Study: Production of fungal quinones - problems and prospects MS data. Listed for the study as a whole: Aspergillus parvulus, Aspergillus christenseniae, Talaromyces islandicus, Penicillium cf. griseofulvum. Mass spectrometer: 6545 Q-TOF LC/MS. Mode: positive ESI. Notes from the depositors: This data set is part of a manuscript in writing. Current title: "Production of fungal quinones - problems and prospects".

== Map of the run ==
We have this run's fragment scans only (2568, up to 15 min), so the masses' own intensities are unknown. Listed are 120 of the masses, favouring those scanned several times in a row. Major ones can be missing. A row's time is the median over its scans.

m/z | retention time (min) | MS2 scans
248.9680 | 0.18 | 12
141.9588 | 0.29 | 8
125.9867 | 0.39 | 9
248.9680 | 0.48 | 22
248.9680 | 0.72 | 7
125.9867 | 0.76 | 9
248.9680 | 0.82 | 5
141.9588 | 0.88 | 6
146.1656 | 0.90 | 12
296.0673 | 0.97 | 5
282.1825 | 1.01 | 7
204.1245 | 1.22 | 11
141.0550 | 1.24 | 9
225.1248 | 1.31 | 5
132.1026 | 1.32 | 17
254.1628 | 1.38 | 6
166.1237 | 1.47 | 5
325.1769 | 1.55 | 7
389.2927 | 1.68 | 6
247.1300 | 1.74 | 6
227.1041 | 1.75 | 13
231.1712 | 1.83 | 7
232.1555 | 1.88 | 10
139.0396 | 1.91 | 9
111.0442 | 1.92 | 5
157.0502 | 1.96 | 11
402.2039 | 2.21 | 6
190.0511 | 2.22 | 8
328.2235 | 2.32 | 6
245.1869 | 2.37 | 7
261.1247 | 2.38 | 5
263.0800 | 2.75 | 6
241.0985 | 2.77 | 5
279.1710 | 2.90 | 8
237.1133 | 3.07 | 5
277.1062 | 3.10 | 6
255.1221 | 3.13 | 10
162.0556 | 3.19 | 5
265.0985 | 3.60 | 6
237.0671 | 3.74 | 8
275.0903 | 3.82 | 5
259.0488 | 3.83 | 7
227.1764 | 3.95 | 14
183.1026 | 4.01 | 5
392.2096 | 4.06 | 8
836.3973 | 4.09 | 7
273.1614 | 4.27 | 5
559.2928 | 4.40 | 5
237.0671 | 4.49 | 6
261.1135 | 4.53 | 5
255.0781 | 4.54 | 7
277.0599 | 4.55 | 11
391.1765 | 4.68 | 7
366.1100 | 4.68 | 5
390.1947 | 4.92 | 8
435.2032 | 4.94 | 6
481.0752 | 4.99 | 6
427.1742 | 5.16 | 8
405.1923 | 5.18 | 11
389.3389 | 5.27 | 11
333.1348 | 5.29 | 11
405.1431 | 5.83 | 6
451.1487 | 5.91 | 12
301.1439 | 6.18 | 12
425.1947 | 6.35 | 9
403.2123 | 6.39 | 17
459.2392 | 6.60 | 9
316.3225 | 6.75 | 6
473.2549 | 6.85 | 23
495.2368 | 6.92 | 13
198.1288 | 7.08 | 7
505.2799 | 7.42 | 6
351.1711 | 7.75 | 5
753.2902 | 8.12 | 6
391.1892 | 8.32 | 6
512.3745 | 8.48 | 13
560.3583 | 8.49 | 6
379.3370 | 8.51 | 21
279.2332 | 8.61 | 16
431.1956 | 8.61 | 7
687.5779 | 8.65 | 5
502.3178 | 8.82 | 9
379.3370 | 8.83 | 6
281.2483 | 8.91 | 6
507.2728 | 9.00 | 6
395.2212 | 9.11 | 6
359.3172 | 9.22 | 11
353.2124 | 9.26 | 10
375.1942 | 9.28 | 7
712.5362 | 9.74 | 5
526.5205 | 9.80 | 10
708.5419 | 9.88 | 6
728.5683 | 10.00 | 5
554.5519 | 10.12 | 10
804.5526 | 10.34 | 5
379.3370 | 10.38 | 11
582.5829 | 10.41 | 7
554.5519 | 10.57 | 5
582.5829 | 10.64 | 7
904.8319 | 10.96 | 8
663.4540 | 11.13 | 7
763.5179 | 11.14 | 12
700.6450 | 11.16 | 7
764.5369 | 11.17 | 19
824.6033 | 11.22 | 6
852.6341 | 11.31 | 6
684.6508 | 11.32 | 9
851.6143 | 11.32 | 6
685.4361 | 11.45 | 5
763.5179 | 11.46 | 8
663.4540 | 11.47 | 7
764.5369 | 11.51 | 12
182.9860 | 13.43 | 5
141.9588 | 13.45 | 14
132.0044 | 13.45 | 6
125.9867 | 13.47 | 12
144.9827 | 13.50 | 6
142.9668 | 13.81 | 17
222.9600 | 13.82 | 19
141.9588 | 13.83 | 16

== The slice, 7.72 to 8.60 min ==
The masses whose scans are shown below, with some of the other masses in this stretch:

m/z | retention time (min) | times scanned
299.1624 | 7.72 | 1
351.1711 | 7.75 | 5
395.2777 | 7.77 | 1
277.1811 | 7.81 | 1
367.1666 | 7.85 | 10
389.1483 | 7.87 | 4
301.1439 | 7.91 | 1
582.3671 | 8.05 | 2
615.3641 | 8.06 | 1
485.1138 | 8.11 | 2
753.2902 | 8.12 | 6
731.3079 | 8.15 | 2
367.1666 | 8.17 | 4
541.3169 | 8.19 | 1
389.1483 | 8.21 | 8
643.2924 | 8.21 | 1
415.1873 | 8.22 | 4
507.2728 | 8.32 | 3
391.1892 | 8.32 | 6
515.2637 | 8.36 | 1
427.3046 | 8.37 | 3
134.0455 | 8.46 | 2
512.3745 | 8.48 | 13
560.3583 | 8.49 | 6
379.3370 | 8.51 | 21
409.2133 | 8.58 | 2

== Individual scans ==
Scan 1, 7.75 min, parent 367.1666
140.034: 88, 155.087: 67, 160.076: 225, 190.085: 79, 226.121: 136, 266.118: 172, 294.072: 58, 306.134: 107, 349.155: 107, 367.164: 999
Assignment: C21H23N2O4+; most likely C21H22N2O4 as [M+H]+. No structure assigned.
Annotated peaks:
  367.164 precursor
  349.155 C21H21N2O3+ (loss of H2O)
  306.134 C19H18N2O2+•
  266.118 C17H16NO2+
  226.121 C15H16NO+
  190.085 C11H12NO2+
  160.076 C10H10NO+
  140.034 C6H6NO3+
Chance of each structure for C21H22N2O4 [M+H]+:
  Speradine a, CC(=O)C1=C(O)C2C3C4C(=O)N(C)c5cccc(c54)CC3C(C)(C)N2C1=O 45%
  something else 55%

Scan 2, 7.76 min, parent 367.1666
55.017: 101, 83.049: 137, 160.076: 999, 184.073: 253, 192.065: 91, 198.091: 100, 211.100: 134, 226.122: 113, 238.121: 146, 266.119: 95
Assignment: C21H23N2O4+; most likely C21H22N2O4 as [M+H]+. No structure assigned.
Annotated peaks:
  238.121 C16H16NO+
  226.122 C15H16NO+
  198.091 C13H12NO+
  192.065 C10H10NO3+
  160.076 C10H10NO+
  83.049 C5H7O+
  55.017 C3H3O+

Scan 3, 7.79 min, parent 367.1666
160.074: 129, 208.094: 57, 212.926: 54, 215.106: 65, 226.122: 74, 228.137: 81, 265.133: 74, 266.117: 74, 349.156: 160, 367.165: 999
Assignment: C21H23N2O4+; most likely C21H22N2O4 as [M+H]+. No structure assigned.
Annotated peaks:
  367.165 precursor
  349.156 C21H21N2O3+ (loss of H2O)
  266.117 C17H16NO2+
  265.133 C17H17N2O+
  228.137 C15H18NO+
  226.122 C15H16NO+
  215.106 C14H15O2+
  160.074 C10H10NO+

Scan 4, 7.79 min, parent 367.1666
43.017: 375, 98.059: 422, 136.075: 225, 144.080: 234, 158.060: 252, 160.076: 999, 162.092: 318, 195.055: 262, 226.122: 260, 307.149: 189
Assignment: Best ion formula, uncertain: C21H23N2O4+.
Annotated peaks:
  226.122 C15H16NO+
  195.055 C12H7N2O+
  162.092 C10H12NO+
  160.076 C10H10NO+
  158.060 C10H8NO+
  144.080 C10H10N+
  136.075 C8H10NO+
  98.059 C5H8NO+
  43.017 C2H3O+

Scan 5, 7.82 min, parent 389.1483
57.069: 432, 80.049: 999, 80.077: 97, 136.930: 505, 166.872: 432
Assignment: C21H22N2NaO4+; most likely C21H22N2O4 as [M+Na]+. No structure assigned. Another ion of the same compound would help confirm this.
Annotated peaks:
  80.049 C5H6N+
  57.069 C4H9+

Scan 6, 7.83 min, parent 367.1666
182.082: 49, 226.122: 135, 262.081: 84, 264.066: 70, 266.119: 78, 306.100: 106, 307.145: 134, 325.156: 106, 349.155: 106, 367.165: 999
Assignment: C21H23N2O4+; most likely C21H22N2O4 as [M+H]+. No structure assigned.
Annotated peaks:
  367.165 precursor
  349.155 C21H21N2O3+ (loss of H2O)
  307.145 C19H19N2O2+ (loss of C2H4O2)
  306.100 C18H14N2O3+•
  264.066 C16H10NO3+
  226.122 C15H16NO+
  182.082 C9H12NO3+
Chance of each structure for C21H22N2O4 [M+H]+:
  Speradine a, CC(=O)C1=C(O)C2C3C4C(=O)N(C)c5cccc(c54)CC3C(C)(C)N2C1=O 31%
  something else 69%

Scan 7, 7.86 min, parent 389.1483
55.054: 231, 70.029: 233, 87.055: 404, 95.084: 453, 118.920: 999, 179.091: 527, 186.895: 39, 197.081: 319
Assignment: Best ion formula, uncertain: C21H22N2NaO4+. Another ion of the same compound would help confirm this.
Annotated peaks:
  197.081 C10H13O4+
  87.055 C3H7N2O+
  70.029 C3H4NO+
  55.054 C4H7+

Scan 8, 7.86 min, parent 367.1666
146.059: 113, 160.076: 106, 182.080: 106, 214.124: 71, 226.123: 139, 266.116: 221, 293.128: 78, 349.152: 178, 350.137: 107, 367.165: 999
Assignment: C21H23N2O4+; most likely C21H22N2O4 as [M+H]+. No structure assigned.
Annotated peaks:
  367.165 precursor
  350.137 C21H20NO4+ (loss of NH3)
  349.152 C21H21N2O3+ (loss of H2O)
  293.128 C18H17N2O2+ (loss of C3H6O2)
  266.116 C17H16NO2+
  226.123 C15H16NO+
  214.124 C14H16NO+
  182.080 C9H12NO3+
  160.076 C10H10NO+
  146.059 C9H8NO+
Chance of each structure for C21H22N2O4 [M+H]+:
  Speradine a, CC(=O)C1=C(O)C2C3C4C(=O)N(C)c5cccc(c54)CC3C(C)(C)N2C1=O 38%
  something else 62%

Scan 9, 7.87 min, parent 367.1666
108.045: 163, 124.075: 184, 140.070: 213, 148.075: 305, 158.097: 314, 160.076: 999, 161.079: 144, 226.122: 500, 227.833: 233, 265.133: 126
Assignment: C21H23N2O4+; most likely C21H22N2O4 as [M+H]+. No structure assigned.
Annotated peaks:
  265.133 C17H17N2O+
  226.122 C15H16NO+
  160.076 C10H10NO+
  158.097 C11H12N+
  148.075 C9H10NO+
  140.070 C7H10NO2+
  124.075 C7H10NO+
  108.045 C6H6NO+

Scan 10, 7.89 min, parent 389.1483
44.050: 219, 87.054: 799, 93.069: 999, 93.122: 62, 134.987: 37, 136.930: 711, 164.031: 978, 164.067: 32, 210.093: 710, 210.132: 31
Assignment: C21H22N2NaO4+; most likely C21H22N2O4 as [M+Na]+. No structure assigned. Another ion of the same compound would help confirm this.
Annotated peaks:
  164.031 C6H7NNaO3+
  93.069 C7H9+
  87.054 C3H7N2O+
  44.050 C2H6N+

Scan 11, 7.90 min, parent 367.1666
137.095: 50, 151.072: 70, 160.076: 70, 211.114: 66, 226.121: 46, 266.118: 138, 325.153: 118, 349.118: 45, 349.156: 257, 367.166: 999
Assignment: Best ion formula, uncertain: C21H23N2O4+.
Annotated peaks:
  367.166 precursor
  349.156 C21H21N2O3+ (loss of H2O)
  325.153 C19H21N2O3+ (loss of C2H2O)
  266.118 C17H16NO2+
  226.121 C15H16NO+
  160.076 C10H10NO+
  151.072 C4H11N2O4+
  137.095 C9H13O+
Chance of each structure for C21H22N2O4 [M+H]+:
  Speradine a, CC(=O)C1=C(O)C2C3C4C(=O)N(C)c5cccc(c54)CC3C(C)(C)N2C1=O 10%
  something else 90%

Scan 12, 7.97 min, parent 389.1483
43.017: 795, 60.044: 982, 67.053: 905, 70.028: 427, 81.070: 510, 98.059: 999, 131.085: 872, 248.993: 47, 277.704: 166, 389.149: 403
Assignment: Best ion formula, uncertain: C21H22N2NaO4+. Another ion of the same compound would help confirm this.
Annotated peaks:
  389.149 precursor
  131.085 C10H11+
  98.059 C5H8NO+
  81.070 C6H9+
  70.028 C3H4NO+
  67.053 C5H7+
  60.044 C2H6NO+
  43.017 C2H3O+

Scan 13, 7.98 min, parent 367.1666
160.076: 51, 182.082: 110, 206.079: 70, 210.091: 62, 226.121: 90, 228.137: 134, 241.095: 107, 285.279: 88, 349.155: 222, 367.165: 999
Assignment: C21H23N2O4+; most likely C21H22N2O4 as [M+H]+. No structure assigned.
Annotated peaks:
  367.165 precursor
  349.155 C21H21N2O3+ (loss of H2O)
  241.095 C14H13N2O2+
  228.137 C15H18NO+
  226.121 C15H16NO+
  210.091 C14H12NO+
  182.082 C12H10N2+•
  160.076 C10H10NO+
Chance of each structure for C21H22N2O4 [M+H]+:
  Speradine a, CC(=O)C1=C(O)C2C3C4C(=O)N(C)c5cccc(c54)CC3C(C)(C)N2C1=O 45%
  something else 55%

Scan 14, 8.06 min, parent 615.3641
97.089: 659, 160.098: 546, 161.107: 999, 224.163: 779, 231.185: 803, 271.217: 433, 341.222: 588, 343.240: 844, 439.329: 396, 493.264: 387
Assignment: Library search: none. No confident formula. Mass differences fit C6H8O6 to 439.329.

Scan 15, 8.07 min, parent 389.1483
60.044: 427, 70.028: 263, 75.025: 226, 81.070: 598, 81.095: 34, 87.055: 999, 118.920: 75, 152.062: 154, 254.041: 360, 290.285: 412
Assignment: Best ion formula, uncertain: C21H22N2NaO4+. Another ion of the same compound would help confirm this.
Annotated peaks:
  254.041 C12H9NNaO4+
  152.062 C12H8+•
  87.055 C3H7N2O+
  81.070 C6H9+
  70.028 C3H4NO+
  60.044 C2H6NO+

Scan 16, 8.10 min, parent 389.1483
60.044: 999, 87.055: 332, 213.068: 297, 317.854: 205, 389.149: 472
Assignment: Best ion formula, uncertain: C21H22N2NaO4+. Another ion of the same compound would help confirm this.
Annotated peaks:
  389.149 precursor
  87.055 C3H7N2O+
  60.044 C2H6NO+

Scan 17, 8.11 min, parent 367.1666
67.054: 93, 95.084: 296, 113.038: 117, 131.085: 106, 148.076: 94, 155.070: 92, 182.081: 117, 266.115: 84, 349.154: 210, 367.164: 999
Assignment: Best ion formula, uncertain: C21H23N2O4+.
Annotated peaks:
  367.164 precursor
  349.154 C21H21N2O3+ (loss of H2O)
  266.115 C17H16NO2+
  182.081 C9H12NO3+
  155.070 C8H11O3+
  148.076 C9H10NO+
  131.085 C10H11+
  113.038 C9H5+
  95.084 C7H11+
  67.054 C5H7+

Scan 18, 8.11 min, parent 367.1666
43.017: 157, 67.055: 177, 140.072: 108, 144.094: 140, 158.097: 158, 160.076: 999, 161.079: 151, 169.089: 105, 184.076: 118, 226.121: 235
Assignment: C21H23N2O4+; most likely C21H22N2O4 as [M+H]+. No structure assigned.
Annotated peaks:
  226.121 C15H16NO+
  184.076 C12H10NO+
  169.089 C12H11N+•
  160.076 C10H10NO+
  158.097 C11H12N+
  67.055 C5H7+
  43.017 C2H3O+

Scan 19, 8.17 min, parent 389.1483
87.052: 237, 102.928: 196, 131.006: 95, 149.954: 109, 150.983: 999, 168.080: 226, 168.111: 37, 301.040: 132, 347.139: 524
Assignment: Best ion formula, uncertain: C21H22N2NaO4+. Another ion of the same compound would help confirm this. Some main peaks are unassigned, so the spectrum may be mixed.

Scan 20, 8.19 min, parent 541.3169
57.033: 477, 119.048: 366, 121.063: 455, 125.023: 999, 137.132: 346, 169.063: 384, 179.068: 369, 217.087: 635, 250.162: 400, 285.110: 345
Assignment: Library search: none. No confident formula. Fragments with one fitting formula: 137.132 C10H17+, 57.033 C3H5O+.

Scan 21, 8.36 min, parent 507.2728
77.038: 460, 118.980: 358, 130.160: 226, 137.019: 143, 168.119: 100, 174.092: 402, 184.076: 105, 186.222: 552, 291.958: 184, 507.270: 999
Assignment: Best ion formula, uncertain: C29H40NaO6+. Another ion of the same compound would help confirm this. Some main peaks are unassigned, so the spectrum may be mixed.

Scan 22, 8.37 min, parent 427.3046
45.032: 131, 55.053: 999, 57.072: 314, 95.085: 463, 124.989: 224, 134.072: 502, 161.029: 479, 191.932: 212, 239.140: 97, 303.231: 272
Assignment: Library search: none. No confident formula. Fragments with one fitting formula: 95.085 C7H11+, 55.053 C4H7+, 45.032 C2H5O+.

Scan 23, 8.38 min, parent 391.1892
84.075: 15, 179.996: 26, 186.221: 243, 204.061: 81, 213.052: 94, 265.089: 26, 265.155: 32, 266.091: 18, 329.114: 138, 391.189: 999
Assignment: Best ion formula, uncertain: C23H28NaO4+. Another ion of the same compound would help confirm this.

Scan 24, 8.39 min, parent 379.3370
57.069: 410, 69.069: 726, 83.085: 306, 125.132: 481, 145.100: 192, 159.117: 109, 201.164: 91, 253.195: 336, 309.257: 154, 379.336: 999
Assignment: Composition C28H43+; not identified further.
Annotated peaks:
  379.336 precursor
  309.257 C23H33+ (loss of C5H10)
  253.195 C19H25+
  201.164 C15H21+
  159.117 C12H15+
  145.100 C11H13+
  125.132 C9H17+
  83.085 C6H11+
  69.069 C5H9+
  57.069 C4H9+
Chance of each structure:
  Ergosterol, CC(C)C(C)C=CC(C)C1CCC2C3=CC=C4CC(O)CCC4(C)C3CCC21C as [M+H-H2O]+ 26%
  CC(C)C(C)C=CC(C)C1CCC2C3C(O)C=C4CC(O)CCC4(C)C3CCC12C as [M+H-2H2O]+ 8%
  CC1=C(C=CC2=CCCC3(C)C2CCC3C(C)C=CC(C)C(C)C)CC(O)CC1 as [M+H-H2O]+ 4%
  ergosta-7,22-diene-3beta,6beta-diol, CC(C)C(C)C=CC(C)C1CCC2C3=CC(O)C4CC(O)CCC4(C)C3CCC21C as [M+H-2H2O]+ 3%
  something else 59%

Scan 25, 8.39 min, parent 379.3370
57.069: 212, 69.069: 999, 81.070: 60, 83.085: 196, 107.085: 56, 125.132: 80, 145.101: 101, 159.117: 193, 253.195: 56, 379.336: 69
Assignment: Composition C28H43+; not identified further.
Annotated peaks:
  379.336 precursor
  253.195 C19H25+
  159.117 C12H15+
  145.101 C11H13+
  125.132 C9H17+
  107.085 C8H11+
  83.085 C6H11+
  81.070 C6H9+
  69.069 C5H9+
  57.069 C4H9+
Chance of each structure:
  Ergosterol, CC(C)C(C)C=CC(C)C1CCC2C3=CC=C4CC(O)CCC4(C)C3CCC21C as [M+H-H2O]+ 26%
  CC(C)C(C)C=CC(C)C1CCC2C3C(O)C=C4CC(O)CCC4(C)C3CCC12C as [M+H-2H2O]+ 8%
  CC1=C(C=CC2=CCCC3(C)C2CCC3C(C)C=CC(C)C(C)C)CC(O)CC1 as [M+H-H2O]+ 4%
  ergosta-7,22-diene-3beta,6beta-diol, CC(C)C(C)C=CC(C)C1CCC2C3=CC(O)C4CC(O)CCC4(C)C3CCC21C as [M+H-2H2O]+ 3%
  something else 59%

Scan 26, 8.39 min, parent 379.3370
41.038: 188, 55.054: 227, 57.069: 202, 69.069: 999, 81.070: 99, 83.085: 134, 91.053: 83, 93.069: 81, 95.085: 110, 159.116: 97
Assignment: Composition C28H43+; not identified further. Likely class: Steroids and steroid derivatives. This scan alone may not settle the call.
Annotated peaks:
  159.116 C12H15+
  95.085 C7H11+
  93.069 C7H9+
  91.053 C7H7+
  83.085 C6H11+
  81.070 C6H9+
  69.069 C5H9+
  57.069 C4H9+
  55.054 C4H7+
  41.038 C3H5+
Chance of each structure:
  Ergosterol, CC(C)C(C)C=CC(C)C1CCC2C3=CC=C4CC(O)CCC4(C)C3CCC21C as [M+H-H2O]+ 23%
  CC(C)C(C)C=CC(C)C1CCC2C3C(O)C=C4CC(O)CCC4(C)C3CCC12C as [M+H-2H2O]+ 7%
  CC1=C(C=CC2=CCCC3(C)C2CCC3C(C)C=CC(C)C(C)C)CC(O)CC1 as [M+H-H2O]+ 4%
  ergosta-7,22-diene-3beta,6beta-diol, CC(C)C(C)C=CC(C)C1CCC2C3=CC(O)C4CC(O)CCC4(C)C3CCC21C as [M+H-2H2O]+ 3%
  something else 63%

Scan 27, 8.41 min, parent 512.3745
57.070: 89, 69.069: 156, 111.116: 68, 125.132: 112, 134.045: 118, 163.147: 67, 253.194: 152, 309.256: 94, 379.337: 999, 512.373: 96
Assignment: Likely 1-(ergostan-3beta-yl)-aspartate, CC(C)C(C)C=CC(C)C1CCC2C3=CC=C4CC(OC(=O)C(N)CC(=O)O)CCC4(C)C3CCC21C (C32H49NO4, [M+H]+).
Annotated peaks:
  512.373 precursor
  379.337 C28H43+
  309.256 C23H33+
  253.194 C19H25+
  163.147 C12H19+
  134.045 C4H8NO4+ (piece *OC(=O)C(N)CC(=O)O)
  125.132 C9H17+ (piece *C(C)C=CC(C)C(C)C)
  111.116 C8H15+
  69.069 C5H9+
  57.070 C4H9+
Chance of each structure for C32H49NO4 [M+H]+:
  1-(ergostan-3beta-yl)-aspartate, CC(C)C(C)C=CC(C)C1CCC2C3=CC=C4CC(OC(=O)C(N)CC(=O)O)CCC4(C)C3CCC21C 71%
  something else 29%

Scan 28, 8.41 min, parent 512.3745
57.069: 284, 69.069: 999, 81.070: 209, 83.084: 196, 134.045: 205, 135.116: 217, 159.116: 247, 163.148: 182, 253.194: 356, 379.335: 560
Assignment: Best ion formula, uncertain: C32H50NO4+. This scan alone may not settle the call.
Annotated peaks:
  379.335 C28H43+
  253.194 C19H25+
  163.148 C12H19+
  159.116 C12H15+
  135.116 C10H15+
  134.045 C4H8NO4+
  83.084 C6H11+
  81.070 C6H9+
  69.069 C5H9+
  57.069 C4H9+
Chance of each structure for C32H49NO4 [M+H]+:
  1-(ergostan-3beta-yl)-aspartate, CC(C)C(C)C=CC(C)C1CCC2C3=CC=C4CC(OC(=O)C(N)CC(=O)O)CCC4(C)C3CCC21C 18%
  something else 82%

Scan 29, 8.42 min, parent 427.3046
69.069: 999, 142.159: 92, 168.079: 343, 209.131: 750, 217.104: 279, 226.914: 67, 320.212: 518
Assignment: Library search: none. No confident formula. Fragments with one fitting formula: 142.159 C9H20N+, 69.069 C5H9+.

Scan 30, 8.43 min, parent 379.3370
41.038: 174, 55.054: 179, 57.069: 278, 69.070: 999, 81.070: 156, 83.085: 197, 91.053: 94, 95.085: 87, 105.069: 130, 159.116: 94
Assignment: Composition C28H43+; not identified further. This scan alone may not settle the call.
Annotated peaks:
  159.116 C12H15+
  105.069 C8H9+
  95.085 C7H11+
  91.053 C7H7+
  83.085 C6H11+
  81.070 C6H9+
  69.070 C5H9+
  57.069 C4H9+
  55.054 C4H7+
  41.038 C3H5+
Chance of each structure:
  Ergosterol, CC(C)C(C)C=CC(C)C1CCC2C3=CC=C4CC(O)CCC4(C)C3CCC21C as [M+H-H2O]+ 23%
  CC(C)C(C)C=CC(C)C1CCC2C3C(O)C=C4CC(O)CCC4(C)C3CCC12C as [M+H-2H2O]+ 7%
  CC1=C(C=CC2=CCCC3(C)C2CCC3C(C)C=CC(C)C(C)C)CC(O)CC1 as [M+H-H2O]+ 4%
  ergosta-7,22-diene-3beta,6beta-diol, CC(C)C(C)C=CC(C)C1CCC2C3=CC(O)C4CC(O)CCC4(C)C3CCC21C as [M+H-2H2O]+ 3%
  something else 63%

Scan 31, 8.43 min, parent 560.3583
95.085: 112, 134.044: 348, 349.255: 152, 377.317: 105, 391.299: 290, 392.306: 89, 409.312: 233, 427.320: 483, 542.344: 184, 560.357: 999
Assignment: C32H50NO7+; most likely C32H49NO7 as [M+H]+. No structure assigned. This scan alone may not settle the call.
Annotated peaks:
  560.357 precursor
  542.344 C32H48NO6+ (loss of H2O)
  427.320 C28H43O3+
  392.306 C28H40O+•
  391.299 C28H39O+
  377.317 C28H41+
  134.044 C4H8NO4+
  95.085 C7H11+

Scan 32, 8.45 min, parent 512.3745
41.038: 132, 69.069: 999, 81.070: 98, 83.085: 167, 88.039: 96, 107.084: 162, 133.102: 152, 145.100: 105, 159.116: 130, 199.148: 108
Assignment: Composition C32H50NO4+; not identified further.
Annotated peaks:
  199.148 C15H19+
  159.116 C12H15+
  145.100 C11H13+
  133.102 C10H13+
  107.084 C8H11+
  88.039 C3H6NO2+
  83.085 C6H11+
  81.070 C6H9+
  69.069 C5H9+
  41.038 C3H5+

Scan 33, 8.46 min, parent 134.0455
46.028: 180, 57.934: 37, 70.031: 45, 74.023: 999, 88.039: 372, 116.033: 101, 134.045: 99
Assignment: Composition C4H8NO4+; not identified further.
Annotated peaks:
  134.045 precursor
  88.039 C3H6NO2+ (loss of CH2O2)
  74.023 C2H4NO2+ (loss of C2H4O2)
  46.028 CH4NO+ (loss of C3H4O3)

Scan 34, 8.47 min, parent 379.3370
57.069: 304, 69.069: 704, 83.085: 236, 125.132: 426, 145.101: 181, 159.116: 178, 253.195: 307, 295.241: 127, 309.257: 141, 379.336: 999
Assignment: Likely Ergosterol, CC(C)C(C)C=CC(C)C1CCC2C3=CC=C4CC(O)CCC4(C)C3CCC21C (C28H44O, [M+H-H2O]+).
Annotated peaks:
  379.336 precursor
  309.257 C23H33+ (loss of C5H10)
  295.241 C22H31+ (loss of C6H12)
  253.195 C19H25+
  159.116 C12H15+
  145.101 C11H13+
  125.132 C9H17+ (piece *C(C)C=CC(C)C(C)C)
  83.085 C6H11+
  69.069 C5H9+
  57.069 C4H9+
Chance of each structure for C28H44O [M+H-H2O]+:
  Ergosterol, CC(C)C(C)C=CC(C)C1CCC2C3=CC=C4CC(O)CCC4(C)C3CCC21C 71%
  something else 29%

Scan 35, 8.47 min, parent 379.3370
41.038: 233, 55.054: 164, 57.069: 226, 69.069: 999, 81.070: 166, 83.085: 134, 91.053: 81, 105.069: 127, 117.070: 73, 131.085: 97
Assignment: Composition C28H43+; not identified further. Likely class: Steroids and steroid derivatives. This scan alone may not settle the call.
Annotated peaks:
  131.085 C10H11+
  117.070 C9H9+
  105.069 C8H9+
  91.053 C7H7+
  83.085 C6H11+
  81.070 C6H9+
  69.069 C5H9+
  57.069 C4H9+
  55.054 C4H7+
  41.038 C3H5+
Chance of each structure:
  Ergosterol, CC(C)C(C)C=CC(C)C1CCC2C3=CC=C4CC(O)CCC4(C)C3CCC21C as [M+H-H2O]+ 23%
  CC(C)C(C)C=CC(C)C1CCC2C3C(O)C=C4CC(O)CCC4(C)C3CCC12C as [M+H-2H2O]+ 7%
  CC1=C(C=CC2=CCCC3(C)C2CCC3C(C)C=CC(C)C(C)C)CC(O)CC1 as [M+H-H2O]+ 4%
  ergosta-7,22-diene-3beta,6beta-diol, CC(C)C(C)C=CC(C)C1CCC2C3=CC(O)C4CC(O)CCC4(C)C3CCC21C as [M+H-2H2O]+ 3%
  something else 63%

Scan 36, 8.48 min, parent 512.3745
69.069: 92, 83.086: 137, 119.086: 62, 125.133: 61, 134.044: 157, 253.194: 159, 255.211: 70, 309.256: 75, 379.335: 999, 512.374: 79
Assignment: Best ion formula, uncertain: C32H50NO4+. This scan alone may not settle the call.
Annotated peaks:
  512.374 precursor
  379.335 C28H43+
  309.256 C23H33+
  255.211 C19H27+
  253.194 C19H25+
  134.044 C4H8NO4+
  125.133 C9H17+
  119.086 C9H11+
  83.086 C6H11+
  69.069 C5H9+
Chance of each structure for C32H49NO4 [M+H]+:
  1-(ergostan-3beta-yl)-aspartate, CC(C)C(C)C=CC(C)C1CCC2C3=CC=C4CC(OC(=O)C(N)CC(=O)O)CCC4(C)C3CCC21C 18%
  something else 82%

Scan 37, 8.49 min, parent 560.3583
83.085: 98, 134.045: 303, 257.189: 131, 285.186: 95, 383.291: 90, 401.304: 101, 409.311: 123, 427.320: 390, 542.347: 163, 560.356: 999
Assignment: C32H50NO7+; most likely C32H49NO7 as [M+H]+. No structure assigned. This scan alone may not settle the call.
Annotated peaks:
  560.356 precursor
  542.347 C32H48NO6+ (loss of H2O)
  427.320 C28H43O3+
  409.311 C28H41O2+
  401.304 C26H41O3+
  383.291 C26H39O2+
  285.186 C19H25O2+
  257.189 C18H25O+
  134.045 C4H8NO4+
  83.085 C6H11+

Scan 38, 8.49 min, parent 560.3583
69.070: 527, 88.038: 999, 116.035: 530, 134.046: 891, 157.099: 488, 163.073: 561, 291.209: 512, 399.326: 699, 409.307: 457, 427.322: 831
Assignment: C32H50NO7+; most likely C32H49NO7 as [M+H]+. No structure assigned. This scan alone may not settle the call.
Annotated peaks:
  409.307 C28H41O2+
  399.326 C27H43O2+
  291.209 C22H27+
  116.035 C4H6NO3+
  88.038 C3H6NO2+
  69.070 C5H9+

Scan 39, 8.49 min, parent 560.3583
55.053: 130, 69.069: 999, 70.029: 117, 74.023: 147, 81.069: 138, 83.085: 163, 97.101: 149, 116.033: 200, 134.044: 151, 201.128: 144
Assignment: C32H50NO7+; most likely C32H49NO7 as [M+H]+. No structure assigned.
Annotated peaks:
  201.128 C14H17O+
  134.044 C4H8NO4+
  116.033 C4H6NO3+
  97.101 C7H13+
  83.085 C6H11+
  81.069 C6H9+
  74.023 C2H4NO2+
  70.029 C3H4NO+
  69.069 C5H9+
  55.053 C4H7+

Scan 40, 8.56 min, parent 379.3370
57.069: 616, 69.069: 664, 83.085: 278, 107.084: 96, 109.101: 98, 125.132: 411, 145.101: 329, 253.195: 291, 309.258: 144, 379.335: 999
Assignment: Composition C28H43+; not identified further.
Annotated peaks:
  379.335 precursor
  309.258 C23H33+ (loss of C5H10)
  253.195 C19H25+
  145.101 C11H13+
  125.132 C9H17+
  109.101 C8H13+
  107.084 C8H11+
  83.085 C6H11+
  69.069 C5H9+
  57.069 C4H9+
Chance of each structure:
  Ergosterol, CC(C)C(C)C=CC(C)C1CCC2C3=CC=C4CC(O)CCC4(C)C3CCC21C as [M+H-H2O]+ 26%
  CC(C)C(C)C=CC(C)C1CCC2C3C(O)C=C4CC(O)CCC4(C)C3CCC12C as [M+H-2H2O]+ 8%
  CC1=C(C=CC2=CCCC3(C)C2CCC3C(C)C=CC(C)C(C)C)CC(O)CC1 as [M+H-H2O]+ 4%
  ergosta-7,22-diene-3beta,6beta-diol, CC(C)C(C)C=CC(C)C1CCC2C3=CC(O)C4CC(O)CCC4(C)C3CCC21C as [M+H-2H2O]+ 3%
  something else 59%

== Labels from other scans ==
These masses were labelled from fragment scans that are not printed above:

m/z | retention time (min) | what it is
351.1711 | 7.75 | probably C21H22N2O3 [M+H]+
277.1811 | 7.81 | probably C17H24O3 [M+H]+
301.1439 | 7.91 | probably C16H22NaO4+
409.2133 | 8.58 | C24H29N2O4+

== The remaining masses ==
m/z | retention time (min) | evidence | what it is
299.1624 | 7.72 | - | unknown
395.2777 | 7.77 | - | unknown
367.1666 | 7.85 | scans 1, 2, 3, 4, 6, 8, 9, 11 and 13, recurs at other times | probably C21H22N2O4 [M+H]+ (perhaps background, or a peak's tail)
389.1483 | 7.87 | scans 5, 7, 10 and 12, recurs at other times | probably C21H22N2O4 [M+Na]+ (perhaps background, or a peak's tail)
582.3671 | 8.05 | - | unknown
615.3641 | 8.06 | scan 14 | unknown
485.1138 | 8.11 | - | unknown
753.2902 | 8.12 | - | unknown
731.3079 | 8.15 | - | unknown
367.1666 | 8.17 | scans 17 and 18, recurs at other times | probably C21H22N2O4 [M+H]+ (perhaps background, or a peak's tail)
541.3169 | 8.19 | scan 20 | unknown
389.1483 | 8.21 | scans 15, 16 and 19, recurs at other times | tentatively C21H22N2NaO4+ (perhaps background, or a peak's tail)
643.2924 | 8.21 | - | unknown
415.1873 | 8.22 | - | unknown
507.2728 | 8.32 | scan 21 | tentatively C29H40NaO6+ (the spectrum may be mixed)
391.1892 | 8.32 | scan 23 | tentatively C23H28NaO4+
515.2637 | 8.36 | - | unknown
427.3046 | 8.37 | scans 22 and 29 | unknown
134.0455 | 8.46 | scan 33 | C4H8NO4+
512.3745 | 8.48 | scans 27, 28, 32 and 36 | likely 1-(ergostan-3beta-yl)-aspartate, C32H49NO4 [M+H]+
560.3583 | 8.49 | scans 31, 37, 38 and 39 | probably C32H49NO7 [M+H]+
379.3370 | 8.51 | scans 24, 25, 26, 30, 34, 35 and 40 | likely Ergosterol, C28H44O [M+H-H2O]+